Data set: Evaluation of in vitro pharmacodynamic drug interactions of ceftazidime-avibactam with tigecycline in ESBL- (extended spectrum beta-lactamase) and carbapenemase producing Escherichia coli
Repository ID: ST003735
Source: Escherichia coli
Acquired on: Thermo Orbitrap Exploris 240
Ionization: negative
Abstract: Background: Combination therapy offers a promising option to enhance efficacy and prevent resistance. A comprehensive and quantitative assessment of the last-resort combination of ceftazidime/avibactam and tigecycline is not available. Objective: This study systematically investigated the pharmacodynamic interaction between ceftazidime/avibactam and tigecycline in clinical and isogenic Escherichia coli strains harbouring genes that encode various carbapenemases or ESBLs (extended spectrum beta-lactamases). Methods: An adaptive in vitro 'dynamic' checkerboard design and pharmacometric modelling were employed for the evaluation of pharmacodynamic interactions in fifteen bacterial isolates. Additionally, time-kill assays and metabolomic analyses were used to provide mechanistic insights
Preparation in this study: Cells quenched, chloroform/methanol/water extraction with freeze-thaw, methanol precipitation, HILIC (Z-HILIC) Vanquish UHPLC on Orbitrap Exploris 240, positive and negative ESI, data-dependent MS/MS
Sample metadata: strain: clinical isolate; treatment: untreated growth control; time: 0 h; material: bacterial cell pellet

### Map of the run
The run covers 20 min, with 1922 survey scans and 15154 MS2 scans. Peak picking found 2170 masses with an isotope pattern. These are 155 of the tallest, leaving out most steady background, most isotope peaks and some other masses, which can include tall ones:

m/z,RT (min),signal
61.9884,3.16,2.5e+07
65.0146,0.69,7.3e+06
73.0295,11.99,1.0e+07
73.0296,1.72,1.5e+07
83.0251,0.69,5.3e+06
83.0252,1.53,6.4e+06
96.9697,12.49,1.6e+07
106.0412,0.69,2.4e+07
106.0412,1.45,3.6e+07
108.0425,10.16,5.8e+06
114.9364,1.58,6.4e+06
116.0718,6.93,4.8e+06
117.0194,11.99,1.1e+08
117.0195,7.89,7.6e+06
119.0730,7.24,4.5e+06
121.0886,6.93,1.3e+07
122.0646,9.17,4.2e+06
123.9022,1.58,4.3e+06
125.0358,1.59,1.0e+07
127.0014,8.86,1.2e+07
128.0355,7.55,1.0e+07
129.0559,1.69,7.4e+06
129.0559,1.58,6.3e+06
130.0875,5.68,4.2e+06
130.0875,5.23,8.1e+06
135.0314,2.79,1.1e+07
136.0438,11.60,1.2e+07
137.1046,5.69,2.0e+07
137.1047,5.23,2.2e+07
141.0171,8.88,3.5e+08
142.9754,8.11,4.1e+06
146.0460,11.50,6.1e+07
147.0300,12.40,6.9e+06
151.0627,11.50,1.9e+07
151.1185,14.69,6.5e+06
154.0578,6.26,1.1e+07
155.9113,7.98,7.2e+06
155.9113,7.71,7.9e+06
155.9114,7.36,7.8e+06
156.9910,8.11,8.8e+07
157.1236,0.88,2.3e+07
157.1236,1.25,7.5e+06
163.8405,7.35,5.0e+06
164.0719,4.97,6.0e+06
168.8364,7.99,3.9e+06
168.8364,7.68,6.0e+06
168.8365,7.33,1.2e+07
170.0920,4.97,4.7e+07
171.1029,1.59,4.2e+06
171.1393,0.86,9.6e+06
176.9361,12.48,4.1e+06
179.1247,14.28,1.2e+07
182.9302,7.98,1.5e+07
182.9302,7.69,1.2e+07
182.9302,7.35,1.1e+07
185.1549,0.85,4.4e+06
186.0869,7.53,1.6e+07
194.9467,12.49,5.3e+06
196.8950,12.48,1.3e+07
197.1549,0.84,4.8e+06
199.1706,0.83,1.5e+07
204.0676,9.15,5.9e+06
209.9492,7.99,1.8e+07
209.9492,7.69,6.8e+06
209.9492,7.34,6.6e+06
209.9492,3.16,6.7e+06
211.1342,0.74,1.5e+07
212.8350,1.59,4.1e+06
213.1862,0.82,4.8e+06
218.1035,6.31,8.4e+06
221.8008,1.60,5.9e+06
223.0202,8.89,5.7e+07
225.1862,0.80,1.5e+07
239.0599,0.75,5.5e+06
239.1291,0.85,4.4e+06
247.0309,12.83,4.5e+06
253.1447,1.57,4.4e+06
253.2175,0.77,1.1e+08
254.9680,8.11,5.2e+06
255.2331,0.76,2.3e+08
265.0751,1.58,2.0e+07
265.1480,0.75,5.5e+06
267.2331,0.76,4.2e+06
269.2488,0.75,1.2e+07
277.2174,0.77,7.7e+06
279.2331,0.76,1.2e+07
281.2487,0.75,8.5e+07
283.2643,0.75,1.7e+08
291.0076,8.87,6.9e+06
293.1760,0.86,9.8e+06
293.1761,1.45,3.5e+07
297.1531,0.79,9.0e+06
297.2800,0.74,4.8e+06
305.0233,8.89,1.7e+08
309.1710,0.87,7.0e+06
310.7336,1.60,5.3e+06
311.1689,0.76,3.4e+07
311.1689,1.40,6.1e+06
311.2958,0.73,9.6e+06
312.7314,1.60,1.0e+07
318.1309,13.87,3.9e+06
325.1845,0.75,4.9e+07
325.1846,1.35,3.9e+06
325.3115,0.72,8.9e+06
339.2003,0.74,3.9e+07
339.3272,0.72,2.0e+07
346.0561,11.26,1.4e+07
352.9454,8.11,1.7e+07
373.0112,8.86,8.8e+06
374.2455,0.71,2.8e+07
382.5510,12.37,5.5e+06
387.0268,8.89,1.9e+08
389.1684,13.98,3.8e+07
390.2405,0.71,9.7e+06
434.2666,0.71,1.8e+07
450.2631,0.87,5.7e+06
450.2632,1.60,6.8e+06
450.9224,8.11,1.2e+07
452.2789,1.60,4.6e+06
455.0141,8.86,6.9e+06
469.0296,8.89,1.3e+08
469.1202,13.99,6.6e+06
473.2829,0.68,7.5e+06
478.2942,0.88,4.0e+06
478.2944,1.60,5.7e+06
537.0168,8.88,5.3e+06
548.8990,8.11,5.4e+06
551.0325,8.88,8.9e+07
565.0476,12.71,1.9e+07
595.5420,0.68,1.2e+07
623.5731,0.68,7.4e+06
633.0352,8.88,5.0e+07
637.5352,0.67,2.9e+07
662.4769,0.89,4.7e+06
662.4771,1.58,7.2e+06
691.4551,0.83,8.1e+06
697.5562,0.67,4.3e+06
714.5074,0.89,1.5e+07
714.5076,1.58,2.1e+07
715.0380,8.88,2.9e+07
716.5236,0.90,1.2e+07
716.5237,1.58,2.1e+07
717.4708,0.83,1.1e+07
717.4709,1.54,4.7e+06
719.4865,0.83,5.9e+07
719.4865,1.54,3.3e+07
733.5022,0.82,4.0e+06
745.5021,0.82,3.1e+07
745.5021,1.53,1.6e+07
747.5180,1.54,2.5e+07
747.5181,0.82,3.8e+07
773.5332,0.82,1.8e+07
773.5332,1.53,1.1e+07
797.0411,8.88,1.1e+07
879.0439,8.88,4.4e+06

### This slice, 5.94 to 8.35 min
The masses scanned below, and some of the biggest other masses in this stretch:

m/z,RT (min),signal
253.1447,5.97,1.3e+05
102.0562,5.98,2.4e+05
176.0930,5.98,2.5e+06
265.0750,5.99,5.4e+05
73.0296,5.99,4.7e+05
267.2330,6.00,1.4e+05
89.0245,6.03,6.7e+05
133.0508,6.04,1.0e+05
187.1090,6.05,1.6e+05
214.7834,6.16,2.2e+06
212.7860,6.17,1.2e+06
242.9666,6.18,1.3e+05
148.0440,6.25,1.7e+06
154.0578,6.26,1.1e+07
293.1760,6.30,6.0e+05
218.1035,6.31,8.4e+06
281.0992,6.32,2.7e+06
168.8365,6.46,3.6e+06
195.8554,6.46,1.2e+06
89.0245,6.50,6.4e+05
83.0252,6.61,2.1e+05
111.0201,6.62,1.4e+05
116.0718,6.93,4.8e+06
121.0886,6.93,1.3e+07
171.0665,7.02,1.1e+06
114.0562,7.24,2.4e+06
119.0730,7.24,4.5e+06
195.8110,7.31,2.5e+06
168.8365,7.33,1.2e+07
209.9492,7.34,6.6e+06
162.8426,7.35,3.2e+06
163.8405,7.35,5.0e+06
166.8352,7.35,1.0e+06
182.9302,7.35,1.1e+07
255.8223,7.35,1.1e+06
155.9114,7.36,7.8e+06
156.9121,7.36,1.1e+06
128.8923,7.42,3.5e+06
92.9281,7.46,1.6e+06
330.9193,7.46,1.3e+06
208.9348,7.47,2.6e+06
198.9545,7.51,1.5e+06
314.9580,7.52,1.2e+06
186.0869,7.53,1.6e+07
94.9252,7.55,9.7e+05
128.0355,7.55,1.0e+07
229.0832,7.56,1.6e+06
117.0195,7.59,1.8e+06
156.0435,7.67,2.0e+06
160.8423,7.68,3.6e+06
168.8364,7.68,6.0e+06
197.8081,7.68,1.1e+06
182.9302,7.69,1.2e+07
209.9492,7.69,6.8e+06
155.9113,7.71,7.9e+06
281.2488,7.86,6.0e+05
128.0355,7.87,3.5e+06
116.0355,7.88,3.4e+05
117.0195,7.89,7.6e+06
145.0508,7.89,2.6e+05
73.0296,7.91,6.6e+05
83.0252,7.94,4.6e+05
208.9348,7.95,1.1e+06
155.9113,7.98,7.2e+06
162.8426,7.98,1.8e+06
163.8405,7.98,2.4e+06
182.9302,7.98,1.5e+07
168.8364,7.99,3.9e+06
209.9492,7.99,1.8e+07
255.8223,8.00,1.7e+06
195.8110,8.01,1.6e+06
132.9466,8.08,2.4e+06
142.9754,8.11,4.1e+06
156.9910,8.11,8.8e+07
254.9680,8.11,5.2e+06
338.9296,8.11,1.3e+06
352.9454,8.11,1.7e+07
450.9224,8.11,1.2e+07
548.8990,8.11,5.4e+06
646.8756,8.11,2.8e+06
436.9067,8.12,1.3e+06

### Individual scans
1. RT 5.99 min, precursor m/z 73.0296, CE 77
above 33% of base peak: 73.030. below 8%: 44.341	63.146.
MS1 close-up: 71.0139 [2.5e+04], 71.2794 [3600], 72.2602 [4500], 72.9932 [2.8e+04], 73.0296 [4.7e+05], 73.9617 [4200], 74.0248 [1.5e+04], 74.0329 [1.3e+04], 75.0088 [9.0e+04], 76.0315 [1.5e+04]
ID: Ion formula C3H5O2-; adduct and structure open. A better scan would help confirm this.

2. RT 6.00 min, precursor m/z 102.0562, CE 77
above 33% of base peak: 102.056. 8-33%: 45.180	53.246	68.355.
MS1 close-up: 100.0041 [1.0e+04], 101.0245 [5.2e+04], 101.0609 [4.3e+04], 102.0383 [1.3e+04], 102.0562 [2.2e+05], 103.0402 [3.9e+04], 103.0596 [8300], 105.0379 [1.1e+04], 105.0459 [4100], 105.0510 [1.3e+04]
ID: Ion formula C4H8NO2-; adduct and structure open. A better scan would help confirm this.

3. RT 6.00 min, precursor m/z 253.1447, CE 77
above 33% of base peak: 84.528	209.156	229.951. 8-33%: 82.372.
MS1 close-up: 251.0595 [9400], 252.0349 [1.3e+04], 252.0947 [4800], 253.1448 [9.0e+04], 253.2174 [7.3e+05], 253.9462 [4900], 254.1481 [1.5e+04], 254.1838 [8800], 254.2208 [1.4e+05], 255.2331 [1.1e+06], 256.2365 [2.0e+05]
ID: Ion C14H21O4-, likely [M-H]- of C14H22O4; structure open. A better scan would help confirm this. Estimated probability 0.79. The spectrum may be mixed.
Peak formulas, by exact mass: 209.156 = C13H21O2-
Possible structures for C14H22O4 [M-H]- (probability): C=C1C(=O)OC(CCCCCCCC)C1C(=O)O (0.32); 4-methyl-2-octyl-5-oxo-2H-furan-3-carboxylic acid, CCCCCCCCC1OC(=O)C(C)=C1C(=O)O (0.04); other (0.64)

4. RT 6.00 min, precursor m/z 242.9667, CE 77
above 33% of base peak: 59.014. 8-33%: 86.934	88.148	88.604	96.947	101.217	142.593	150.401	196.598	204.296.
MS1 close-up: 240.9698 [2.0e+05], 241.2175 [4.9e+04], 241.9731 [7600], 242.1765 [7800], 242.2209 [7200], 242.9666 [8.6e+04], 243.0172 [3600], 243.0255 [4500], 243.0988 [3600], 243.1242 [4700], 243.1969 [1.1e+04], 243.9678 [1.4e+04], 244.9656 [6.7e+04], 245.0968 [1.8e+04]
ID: Best ion formula, uncertain: C9H8BrO3-. A better scan would help confirm this. Some main peaks are unassigned, so the spectrum may be mixed.

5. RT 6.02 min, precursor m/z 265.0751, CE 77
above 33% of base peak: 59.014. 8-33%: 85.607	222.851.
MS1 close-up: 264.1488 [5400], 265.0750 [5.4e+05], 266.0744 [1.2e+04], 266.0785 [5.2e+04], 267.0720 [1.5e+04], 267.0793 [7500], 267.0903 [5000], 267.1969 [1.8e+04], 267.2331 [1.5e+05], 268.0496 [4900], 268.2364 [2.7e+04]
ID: Best ion formula, uncertain: C10H17O6S-. A better scan would help confirm this. Estimated probability 0.87.
Peak formulas, by exact mass: 59.014 = C2H3O2-

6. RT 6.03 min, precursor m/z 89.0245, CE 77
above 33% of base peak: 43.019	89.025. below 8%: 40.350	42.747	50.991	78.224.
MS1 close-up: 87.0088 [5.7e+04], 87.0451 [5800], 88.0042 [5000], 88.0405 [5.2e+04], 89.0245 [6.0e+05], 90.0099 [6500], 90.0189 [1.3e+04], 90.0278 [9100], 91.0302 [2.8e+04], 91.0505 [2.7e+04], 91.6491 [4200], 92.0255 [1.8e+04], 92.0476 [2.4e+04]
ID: Ion formula C3H5O3-; adduct and structure open. A better scan would help confirm this. Estimated probability 0.98.
Peak formulas, by exact mass: 89.025 = C3H5O3- (precursor); 43.019 = C2H3O-

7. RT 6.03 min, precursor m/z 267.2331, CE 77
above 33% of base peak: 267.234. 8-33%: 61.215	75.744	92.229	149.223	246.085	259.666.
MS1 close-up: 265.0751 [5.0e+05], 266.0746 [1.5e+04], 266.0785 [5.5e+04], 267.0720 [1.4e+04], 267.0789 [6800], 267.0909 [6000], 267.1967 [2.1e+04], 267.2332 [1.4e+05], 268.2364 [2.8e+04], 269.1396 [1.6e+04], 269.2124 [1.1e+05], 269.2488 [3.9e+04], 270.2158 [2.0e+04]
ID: Best ion formula, uncertain: C17H31O2-. A better scan would help confirm this. Some main peaks are unassigned, so the spectrum may be mixed.

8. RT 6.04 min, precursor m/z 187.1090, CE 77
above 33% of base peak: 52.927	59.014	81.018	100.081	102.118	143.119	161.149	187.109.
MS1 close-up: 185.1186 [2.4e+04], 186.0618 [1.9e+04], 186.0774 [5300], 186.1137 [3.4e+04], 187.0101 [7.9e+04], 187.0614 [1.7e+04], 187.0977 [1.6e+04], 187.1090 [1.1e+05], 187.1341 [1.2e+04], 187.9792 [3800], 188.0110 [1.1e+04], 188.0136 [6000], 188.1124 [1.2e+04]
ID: Ion C8H15N2O3-, likely [M-H]- of C8H16N2O3; structure open. Some main peaks are unassigned, so the spectrum may be mixed. The spectrum may be mixed.

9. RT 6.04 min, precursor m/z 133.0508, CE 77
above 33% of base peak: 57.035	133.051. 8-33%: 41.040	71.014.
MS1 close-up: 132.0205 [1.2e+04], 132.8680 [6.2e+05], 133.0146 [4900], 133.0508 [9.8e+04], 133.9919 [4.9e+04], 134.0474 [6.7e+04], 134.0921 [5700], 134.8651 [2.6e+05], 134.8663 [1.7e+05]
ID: Ion C5H9O4-, likely [M-H]- of C5H10O4; structure open. Estimated probability 0.84. The spectrum may be mixed.
Peak formulas, by exact mass: 133.051 = C5H9O4- (precursor); 71.014 = C3H3O2-; 57.035 = C3H5O-; 41.040 = C3H5-
Possible structures for C5H10O4 [M-H]- (probability): 2-(hydroxymethyl)-3-methoxypropanoic acid, COCC(CO)C(=O)O (in silico) (0.09); 2,4,4-trihydroxy-3-methylbutanal, CC(C(O)O)C(O)C=O (0.08); 2,5-Anhydro-xylitol, OCC1OCC(O)C1O (0.05); other (0.78)

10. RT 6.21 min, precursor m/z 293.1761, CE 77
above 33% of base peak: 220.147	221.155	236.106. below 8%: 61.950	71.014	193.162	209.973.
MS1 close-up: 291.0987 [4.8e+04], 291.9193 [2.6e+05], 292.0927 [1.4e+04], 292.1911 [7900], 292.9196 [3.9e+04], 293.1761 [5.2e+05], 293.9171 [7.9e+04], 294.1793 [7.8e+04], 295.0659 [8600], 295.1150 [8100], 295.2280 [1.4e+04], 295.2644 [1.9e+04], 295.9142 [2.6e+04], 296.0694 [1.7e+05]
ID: The ion is best explained as C17H25O4-.
Peak formulas, by exact mass: 236.106 = C13H16O4-•; 221.155 = C14H21O2-; 220.147 = C14H20O2-•; 71.014 = C3H3O2-

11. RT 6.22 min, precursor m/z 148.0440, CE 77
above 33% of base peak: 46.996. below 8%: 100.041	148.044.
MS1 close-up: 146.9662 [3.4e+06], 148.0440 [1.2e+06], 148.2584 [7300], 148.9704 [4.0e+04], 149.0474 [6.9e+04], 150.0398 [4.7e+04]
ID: [M-H]- of C5H11NO2S: Methionine, CSCCC(N)C(=O)O. Estimated probability 0.90. Likely class: Carboxylic acids and derivatives.
Peak formulas, by exact mass: 148.044 = C5H10NO2S- (precursor); 46.996 = CH3S-
Possible structures for C5H11NO2S [M-H]- (probability): Methionine, CSCCC(N)C(=O)O (0.90); other (0.10)

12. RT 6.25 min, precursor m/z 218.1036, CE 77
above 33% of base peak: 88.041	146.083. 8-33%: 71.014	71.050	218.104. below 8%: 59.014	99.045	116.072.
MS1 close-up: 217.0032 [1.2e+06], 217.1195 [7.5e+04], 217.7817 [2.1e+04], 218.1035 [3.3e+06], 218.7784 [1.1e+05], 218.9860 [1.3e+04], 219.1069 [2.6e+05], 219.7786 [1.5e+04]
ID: C9H17NO5, seen as [M-H]-. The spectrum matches pantothenic acid, CC(C)(CO)C(O)C(=O)NCCC(=O)O (MSI level 2). Regioisomers cannot be ruled out by MS2.
Peak formulas, by exact mass: 218.104 = C9H16NO5- (precursor); 146.083 = C6H12NO3- (piece *NC(=O)C(O)C(C)(C)CO); 116.072 = C5H10NO2-; 99.045 = C5H7O2-; 88.041 = C3H6NO2-; 71.050 = C4H7O- (piece *C(C)(C)CO); 71.014 = C3H3O2-; 59.014 = C2H3O2- acetate or sugar cross-ring ion

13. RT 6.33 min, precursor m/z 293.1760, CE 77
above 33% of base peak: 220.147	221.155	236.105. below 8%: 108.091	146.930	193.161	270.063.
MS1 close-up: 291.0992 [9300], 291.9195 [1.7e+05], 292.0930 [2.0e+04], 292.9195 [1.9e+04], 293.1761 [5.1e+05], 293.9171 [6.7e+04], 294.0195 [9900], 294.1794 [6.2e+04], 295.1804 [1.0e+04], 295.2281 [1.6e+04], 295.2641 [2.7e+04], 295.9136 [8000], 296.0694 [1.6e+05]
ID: The ion is best explained as C17H25O4-.
Peak formulas, by exact mass: 236.105 = C13H16O4-•; 221.155 = C14H21O2-; 220.147 = C14H20O2-•; 193.161 = C13H21O-

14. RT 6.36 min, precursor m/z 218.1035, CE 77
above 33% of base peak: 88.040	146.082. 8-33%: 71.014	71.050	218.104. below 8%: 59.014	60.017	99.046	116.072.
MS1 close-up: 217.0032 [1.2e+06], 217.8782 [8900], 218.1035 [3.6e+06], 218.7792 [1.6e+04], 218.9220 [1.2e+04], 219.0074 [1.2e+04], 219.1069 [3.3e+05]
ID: pantothenic acid, C9H17NO5, [M-H]-, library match (level 2). SMILES CC(C)(CO)C(O)C(=O)NCCC(=O)O Isomers are not excluded. (Organic oxygen compounds / Organooxygen compounds).
Peak formulas, by exact mass: 218.104 = C9H16NO5- (precursor); 146.082 = C6H12NO3- (piece *NC(=O)C(O)C(C)(C)CO); 116.072 = C5H10NO2-; 99.046 = C5H7O2-; 88.040 = C3H6NO2-; 71.050 = C4H7O- (piece *C(C)(C)CO); 71.014 = C3H3O2-; 59.014 = C2H3O2- acetate or sugar cross-ring ion

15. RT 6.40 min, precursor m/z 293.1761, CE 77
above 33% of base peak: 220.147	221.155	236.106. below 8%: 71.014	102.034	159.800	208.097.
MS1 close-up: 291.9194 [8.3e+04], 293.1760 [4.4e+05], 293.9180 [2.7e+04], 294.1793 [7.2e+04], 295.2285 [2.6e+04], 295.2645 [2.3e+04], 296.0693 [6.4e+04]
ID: Precursor ion composition C17H25O4-; no structure assigned.
Peak formulas, by exact mass: 236.106 = C13H16O4-•; 221.155 = C14H21O2-; 220.147 = C14H20O2-•; 71.014 = C3H3O2-

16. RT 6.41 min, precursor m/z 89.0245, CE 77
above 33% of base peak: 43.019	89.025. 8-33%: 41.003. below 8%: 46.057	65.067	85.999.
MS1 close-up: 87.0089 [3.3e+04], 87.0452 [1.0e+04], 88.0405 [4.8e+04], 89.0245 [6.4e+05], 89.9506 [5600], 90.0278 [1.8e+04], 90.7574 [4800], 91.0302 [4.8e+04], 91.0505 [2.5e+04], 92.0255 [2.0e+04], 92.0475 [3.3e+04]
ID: Ion formula C3H5O3-; adduct and structure open. Estimated probability 1.00.
Peak formulas, by exact mass: 89.025 = C3H5O3- (precursor); 43.019 = C2H3O-; 41.003 = C2HO-

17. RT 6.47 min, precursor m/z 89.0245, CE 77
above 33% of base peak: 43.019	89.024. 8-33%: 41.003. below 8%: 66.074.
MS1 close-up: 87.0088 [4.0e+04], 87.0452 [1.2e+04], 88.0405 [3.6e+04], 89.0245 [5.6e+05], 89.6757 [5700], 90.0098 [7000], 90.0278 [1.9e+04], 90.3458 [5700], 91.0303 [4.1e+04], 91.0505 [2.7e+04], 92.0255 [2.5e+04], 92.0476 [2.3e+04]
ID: Ion formula C3H5O3-; adduct and structure open. Estimated probability 1.00.
Peak formulas, by exact mass: 89.024 = C3H5O3- (precursor); 43.019 = C2H3O-; 41.003 = C2HO-

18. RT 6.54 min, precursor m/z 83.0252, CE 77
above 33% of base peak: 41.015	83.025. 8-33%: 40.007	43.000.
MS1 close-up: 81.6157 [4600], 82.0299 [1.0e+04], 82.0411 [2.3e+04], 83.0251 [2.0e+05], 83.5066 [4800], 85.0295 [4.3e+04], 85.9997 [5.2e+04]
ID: Ion formula C3H3N2O-; adduct and structure open. Estimated probability 1.00.
Possible structures for C3H4N2O [M-H]- (probability): 1,3-Dihydroimidazol-2-one, O=c1[nH]cc[nH]1 (0.26); Cyanoacetamide, N#CCC(N)=O (0.05); 4H-1,3-oxazol-5-imine, N=C1CN=CO1 (0.05); other (0.64)

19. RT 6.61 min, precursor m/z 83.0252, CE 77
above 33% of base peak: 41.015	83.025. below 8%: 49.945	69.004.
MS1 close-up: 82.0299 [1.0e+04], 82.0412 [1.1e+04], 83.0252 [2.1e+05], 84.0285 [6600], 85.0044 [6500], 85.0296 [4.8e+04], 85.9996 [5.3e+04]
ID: Ion formula C3H3N2O-; adduct and structure open. Estimated probability 1.00.
Possible structures for C3H4N2O [M-H]- (probability): 1,3-Dihydroimidazol-2-one, O=c1[nH]cc[nH]1 (0.26); Cyanoacetamide, N#CCC(N)=O (0.05); 4H-1,3-oxazol-5-imine, N=C1CN=CO1 (0.04); other (0.65)

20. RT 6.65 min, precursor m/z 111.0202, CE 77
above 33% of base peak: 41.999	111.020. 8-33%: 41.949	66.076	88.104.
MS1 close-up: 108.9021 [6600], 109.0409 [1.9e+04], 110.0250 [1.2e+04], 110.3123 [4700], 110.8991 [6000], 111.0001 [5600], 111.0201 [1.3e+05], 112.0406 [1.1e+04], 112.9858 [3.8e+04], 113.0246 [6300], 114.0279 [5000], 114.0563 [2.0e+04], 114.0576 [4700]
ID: Ion formula C4H3N2O2-; adduct and structure open. Estimated probability 1.00.
Peak formulas, by exact mass: 111.020 = C4H3N2O2- (precursor); 41.999 = CNO-

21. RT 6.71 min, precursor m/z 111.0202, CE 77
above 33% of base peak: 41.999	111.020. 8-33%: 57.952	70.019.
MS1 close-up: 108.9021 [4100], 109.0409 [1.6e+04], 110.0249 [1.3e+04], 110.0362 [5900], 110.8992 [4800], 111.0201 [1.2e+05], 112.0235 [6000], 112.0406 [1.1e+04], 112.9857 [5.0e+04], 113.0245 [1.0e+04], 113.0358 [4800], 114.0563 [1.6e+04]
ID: Ion formula C4H3N2O2-; adduct and structure open. Estimated probability 1.00.
Peak formulas, by exact mass: 111.020 = C4H3N2O2- (precursor); 41.999 = CNO-

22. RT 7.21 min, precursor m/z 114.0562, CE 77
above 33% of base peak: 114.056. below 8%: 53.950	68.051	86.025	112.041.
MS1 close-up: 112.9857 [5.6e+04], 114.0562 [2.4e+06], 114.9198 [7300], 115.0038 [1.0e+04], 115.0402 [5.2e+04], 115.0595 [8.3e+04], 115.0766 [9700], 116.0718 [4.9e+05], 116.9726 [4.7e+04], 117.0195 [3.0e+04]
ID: Ion formula C5H8NO2-; adduct and structure open. Estimated probability 1.00. Likely class: Carboxylic acids and derivatives.
Peak formulas, by exact mass: 114.056 = C5H8NO2- (precursor); 86.025 = C3H4NO2-; 68.051 = C4H6N-

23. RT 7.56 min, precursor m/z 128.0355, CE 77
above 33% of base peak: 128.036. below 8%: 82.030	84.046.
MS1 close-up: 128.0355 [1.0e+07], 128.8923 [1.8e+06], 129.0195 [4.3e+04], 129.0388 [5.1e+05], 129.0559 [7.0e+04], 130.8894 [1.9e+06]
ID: Ion formula C5H6NO3-; adduct and structure open. Estimated probability 1.00. Likely class: Carboxylic acids and derivatives.
Peak formulas, by exact mass: 128.036 = C5H6NO3- (precursor); 84.046 = C4H6NO-; 82.030 = C4H4NO-

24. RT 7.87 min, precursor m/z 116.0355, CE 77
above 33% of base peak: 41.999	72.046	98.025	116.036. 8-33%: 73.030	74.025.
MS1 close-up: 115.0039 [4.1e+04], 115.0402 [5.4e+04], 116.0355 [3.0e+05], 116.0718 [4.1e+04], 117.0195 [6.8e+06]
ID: Ion formula C4H6NO3-; adduct and structure open. Estimated probability 1.00.
Peak formulas, by exact mass: 116.036 = C4H6NO3- (precursor); 98.025 = C4H4NO2-; 74.025 = C2H4NO2-; 73.030 = C3H5O2-; 72.046 = C3H6NO-; 41.999 = CNO-

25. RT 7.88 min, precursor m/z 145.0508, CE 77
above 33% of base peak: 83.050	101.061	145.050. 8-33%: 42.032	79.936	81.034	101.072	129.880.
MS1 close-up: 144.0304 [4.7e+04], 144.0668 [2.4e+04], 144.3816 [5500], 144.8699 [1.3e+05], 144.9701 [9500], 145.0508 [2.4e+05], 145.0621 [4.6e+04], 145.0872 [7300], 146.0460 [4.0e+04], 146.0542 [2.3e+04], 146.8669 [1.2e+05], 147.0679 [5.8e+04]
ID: Ion formula C6H9O4-; adduct and structure open. Estimated probability 1.00. Likely class: Fatty Acyls.
Peak formulas, by exact mass: 145.050 = C6H9O4- (precursor); 101.061 = C5H9O2-; 83.050 = C5H7O-; 81.034 = C5H5O-

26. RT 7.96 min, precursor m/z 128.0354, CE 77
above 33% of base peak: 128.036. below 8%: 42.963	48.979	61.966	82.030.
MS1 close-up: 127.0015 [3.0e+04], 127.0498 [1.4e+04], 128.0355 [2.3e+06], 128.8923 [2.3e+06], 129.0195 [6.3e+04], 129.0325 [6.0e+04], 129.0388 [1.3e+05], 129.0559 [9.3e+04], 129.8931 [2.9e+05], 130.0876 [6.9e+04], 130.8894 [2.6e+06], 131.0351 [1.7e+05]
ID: Ion formula C5H6NO3-; adduct and structure open.

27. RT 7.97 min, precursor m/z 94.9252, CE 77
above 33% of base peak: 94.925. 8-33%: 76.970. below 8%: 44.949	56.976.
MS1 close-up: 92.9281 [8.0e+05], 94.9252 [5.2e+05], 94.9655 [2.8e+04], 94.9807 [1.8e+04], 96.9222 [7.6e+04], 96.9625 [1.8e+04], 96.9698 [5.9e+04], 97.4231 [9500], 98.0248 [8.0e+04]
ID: Likely inorganic or metal-containing ion. A better scan would help confirm this. Estimated probability 0.78.

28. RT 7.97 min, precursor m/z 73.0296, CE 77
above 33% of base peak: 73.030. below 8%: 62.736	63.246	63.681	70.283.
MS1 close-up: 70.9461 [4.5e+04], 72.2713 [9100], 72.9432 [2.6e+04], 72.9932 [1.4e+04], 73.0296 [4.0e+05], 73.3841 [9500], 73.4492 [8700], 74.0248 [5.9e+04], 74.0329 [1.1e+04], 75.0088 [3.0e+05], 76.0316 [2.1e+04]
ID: Best ion formula, uncertain: C3H5O2-. A better scan would help confirm this.

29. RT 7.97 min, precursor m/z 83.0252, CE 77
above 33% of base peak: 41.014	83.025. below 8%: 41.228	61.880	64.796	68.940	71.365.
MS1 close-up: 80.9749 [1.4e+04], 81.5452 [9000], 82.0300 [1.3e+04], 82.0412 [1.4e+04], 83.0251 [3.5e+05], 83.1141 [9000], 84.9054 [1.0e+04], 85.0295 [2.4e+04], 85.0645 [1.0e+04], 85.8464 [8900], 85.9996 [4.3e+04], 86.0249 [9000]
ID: Ion C3H3N2O-, likely [M-H]- of C3H4N2O; structure open. A better scan would help confirm this. Estimated probability 0.74.
Possible structures for C3H4N2O [M-H]- (probability): 1,3-Dihydroimidazol-2-one, O=c1[nH]cc[nH]1 (0.26); Cyanoacetamide, N#CCC(N)=O (0.04); other (0.70)

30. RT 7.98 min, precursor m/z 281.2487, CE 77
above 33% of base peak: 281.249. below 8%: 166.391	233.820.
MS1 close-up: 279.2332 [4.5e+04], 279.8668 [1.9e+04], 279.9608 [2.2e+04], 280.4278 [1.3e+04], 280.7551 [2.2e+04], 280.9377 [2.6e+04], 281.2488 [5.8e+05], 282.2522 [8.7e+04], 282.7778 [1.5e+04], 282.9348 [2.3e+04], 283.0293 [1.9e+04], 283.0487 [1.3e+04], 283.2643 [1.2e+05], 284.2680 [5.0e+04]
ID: Ion formula C18H33O2-; adduct and structure open. A better scan would help confirm this.

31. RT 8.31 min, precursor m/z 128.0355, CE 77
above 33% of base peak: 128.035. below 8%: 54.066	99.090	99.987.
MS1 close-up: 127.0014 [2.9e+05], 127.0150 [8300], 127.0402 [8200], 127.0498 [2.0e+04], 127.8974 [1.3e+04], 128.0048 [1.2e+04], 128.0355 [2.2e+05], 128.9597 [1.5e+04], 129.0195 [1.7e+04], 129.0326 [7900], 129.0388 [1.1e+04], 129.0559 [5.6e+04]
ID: Best ion formula, uncertain: C5H6NO3-.

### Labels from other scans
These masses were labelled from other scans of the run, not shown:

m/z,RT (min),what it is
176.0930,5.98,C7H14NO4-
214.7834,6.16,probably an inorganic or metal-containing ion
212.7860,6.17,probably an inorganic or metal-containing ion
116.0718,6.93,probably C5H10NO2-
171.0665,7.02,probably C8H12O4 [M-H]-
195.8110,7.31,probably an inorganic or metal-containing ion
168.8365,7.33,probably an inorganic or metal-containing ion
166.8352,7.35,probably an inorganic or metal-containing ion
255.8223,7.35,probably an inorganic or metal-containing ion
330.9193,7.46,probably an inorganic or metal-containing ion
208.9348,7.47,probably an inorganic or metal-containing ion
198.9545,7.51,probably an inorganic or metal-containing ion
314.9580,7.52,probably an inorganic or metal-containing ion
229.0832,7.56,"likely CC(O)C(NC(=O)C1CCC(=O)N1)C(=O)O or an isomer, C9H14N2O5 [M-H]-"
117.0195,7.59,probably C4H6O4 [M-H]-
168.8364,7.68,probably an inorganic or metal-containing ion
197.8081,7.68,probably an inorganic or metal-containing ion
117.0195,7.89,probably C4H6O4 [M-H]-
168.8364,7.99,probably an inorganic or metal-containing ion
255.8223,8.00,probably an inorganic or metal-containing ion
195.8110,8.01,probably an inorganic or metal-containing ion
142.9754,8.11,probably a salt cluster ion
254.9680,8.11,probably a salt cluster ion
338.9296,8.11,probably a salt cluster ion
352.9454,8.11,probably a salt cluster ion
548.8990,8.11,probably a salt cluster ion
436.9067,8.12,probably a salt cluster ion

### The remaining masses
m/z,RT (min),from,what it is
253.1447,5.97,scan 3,probably C14H22O4 [M-H]- (the spectrum may be mixed)
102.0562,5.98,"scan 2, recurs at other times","probably C4H8NO2- (perhaps background, or a peak's tail)"
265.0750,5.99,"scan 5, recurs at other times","tentatively C10H17O6S- (perhaps background, or a peak's tail)"
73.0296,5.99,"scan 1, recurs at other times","probably C3H5O2- (perhaps background, or a peak's tail)"
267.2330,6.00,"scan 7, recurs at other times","tentatively C17H31O2- (the spectrum may be mixed) (perhaps background, or a peak's tail)"
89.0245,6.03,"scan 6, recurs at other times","probably C3H5O3- (perhaps background, or a peak's tail)"
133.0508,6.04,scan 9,probably C5H10O4 [M-H]- (the spectrum may be mixed)
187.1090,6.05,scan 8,probably C8H16N2O3 [M-H]- (the spectrum may be mixed)
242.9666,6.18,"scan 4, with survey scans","probably an isotope peak of 240.9698, and not the ion that its scan alone suggests"
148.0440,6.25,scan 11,"Methionine, C5H11NO2S [M-H]-"
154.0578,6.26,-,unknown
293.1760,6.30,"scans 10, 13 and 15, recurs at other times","C17H25O4- (perhaps background, or a peak's tail)"
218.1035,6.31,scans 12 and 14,"putatively pantothenic acid, C9H17NO5 [M-H]-"
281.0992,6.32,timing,probably [M+NO3]- of the molecule that gives 218.1035 (putatively pantothenic acid)
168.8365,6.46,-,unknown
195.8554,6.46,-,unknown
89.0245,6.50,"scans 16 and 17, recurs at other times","C3H5O3- (perhaps background, or a peak's tail)"
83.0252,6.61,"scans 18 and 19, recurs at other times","C3H3N2O- (perhaps background, or a peak's tail)"
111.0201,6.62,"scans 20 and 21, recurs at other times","C4H3N2O2- (perhaps background, or a peak's tail)"
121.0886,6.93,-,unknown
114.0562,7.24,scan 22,C5H8NO2-
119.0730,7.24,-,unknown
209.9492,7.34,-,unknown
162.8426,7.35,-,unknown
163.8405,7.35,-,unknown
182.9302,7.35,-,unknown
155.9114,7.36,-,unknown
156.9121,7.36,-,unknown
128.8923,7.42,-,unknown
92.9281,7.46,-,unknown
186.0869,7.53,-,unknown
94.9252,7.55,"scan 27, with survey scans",probably an isotope peak of 92.9281
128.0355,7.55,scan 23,C5H6NO3-
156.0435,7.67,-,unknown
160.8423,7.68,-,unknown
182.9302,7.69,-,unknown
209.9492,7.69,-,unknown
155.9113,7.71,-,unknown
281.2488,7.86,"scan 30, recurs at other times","probably C18H33O2- (perhaps background, or a peak's tail)"
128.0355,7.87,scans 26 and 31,probably C5H6NO3-
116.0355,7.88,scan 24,C4H6NO3-
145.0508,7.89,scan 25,C6H9O4-
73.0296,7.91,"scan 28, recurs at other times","tentatively C3H5O2- (perhaps background, or a peak's tail)"
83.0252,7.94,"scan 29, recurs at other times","probably C3H4N2O [M-H]- (perhaps background, or a peak's tail)"
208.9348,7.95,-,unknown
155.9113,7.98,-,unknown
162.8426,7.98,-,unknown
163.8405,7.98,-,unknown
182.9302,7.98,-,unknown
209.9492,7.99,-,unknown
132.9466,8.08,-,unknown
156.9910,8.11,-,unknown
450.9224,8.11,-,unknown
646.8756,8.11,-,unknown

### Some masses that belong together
- At 6.31 min, 2 masses probably come from one molecule, putatively pantothenic acid (C9H17NO5): 218.1035 [M-H]- and 281.0992 [M+NO3]-.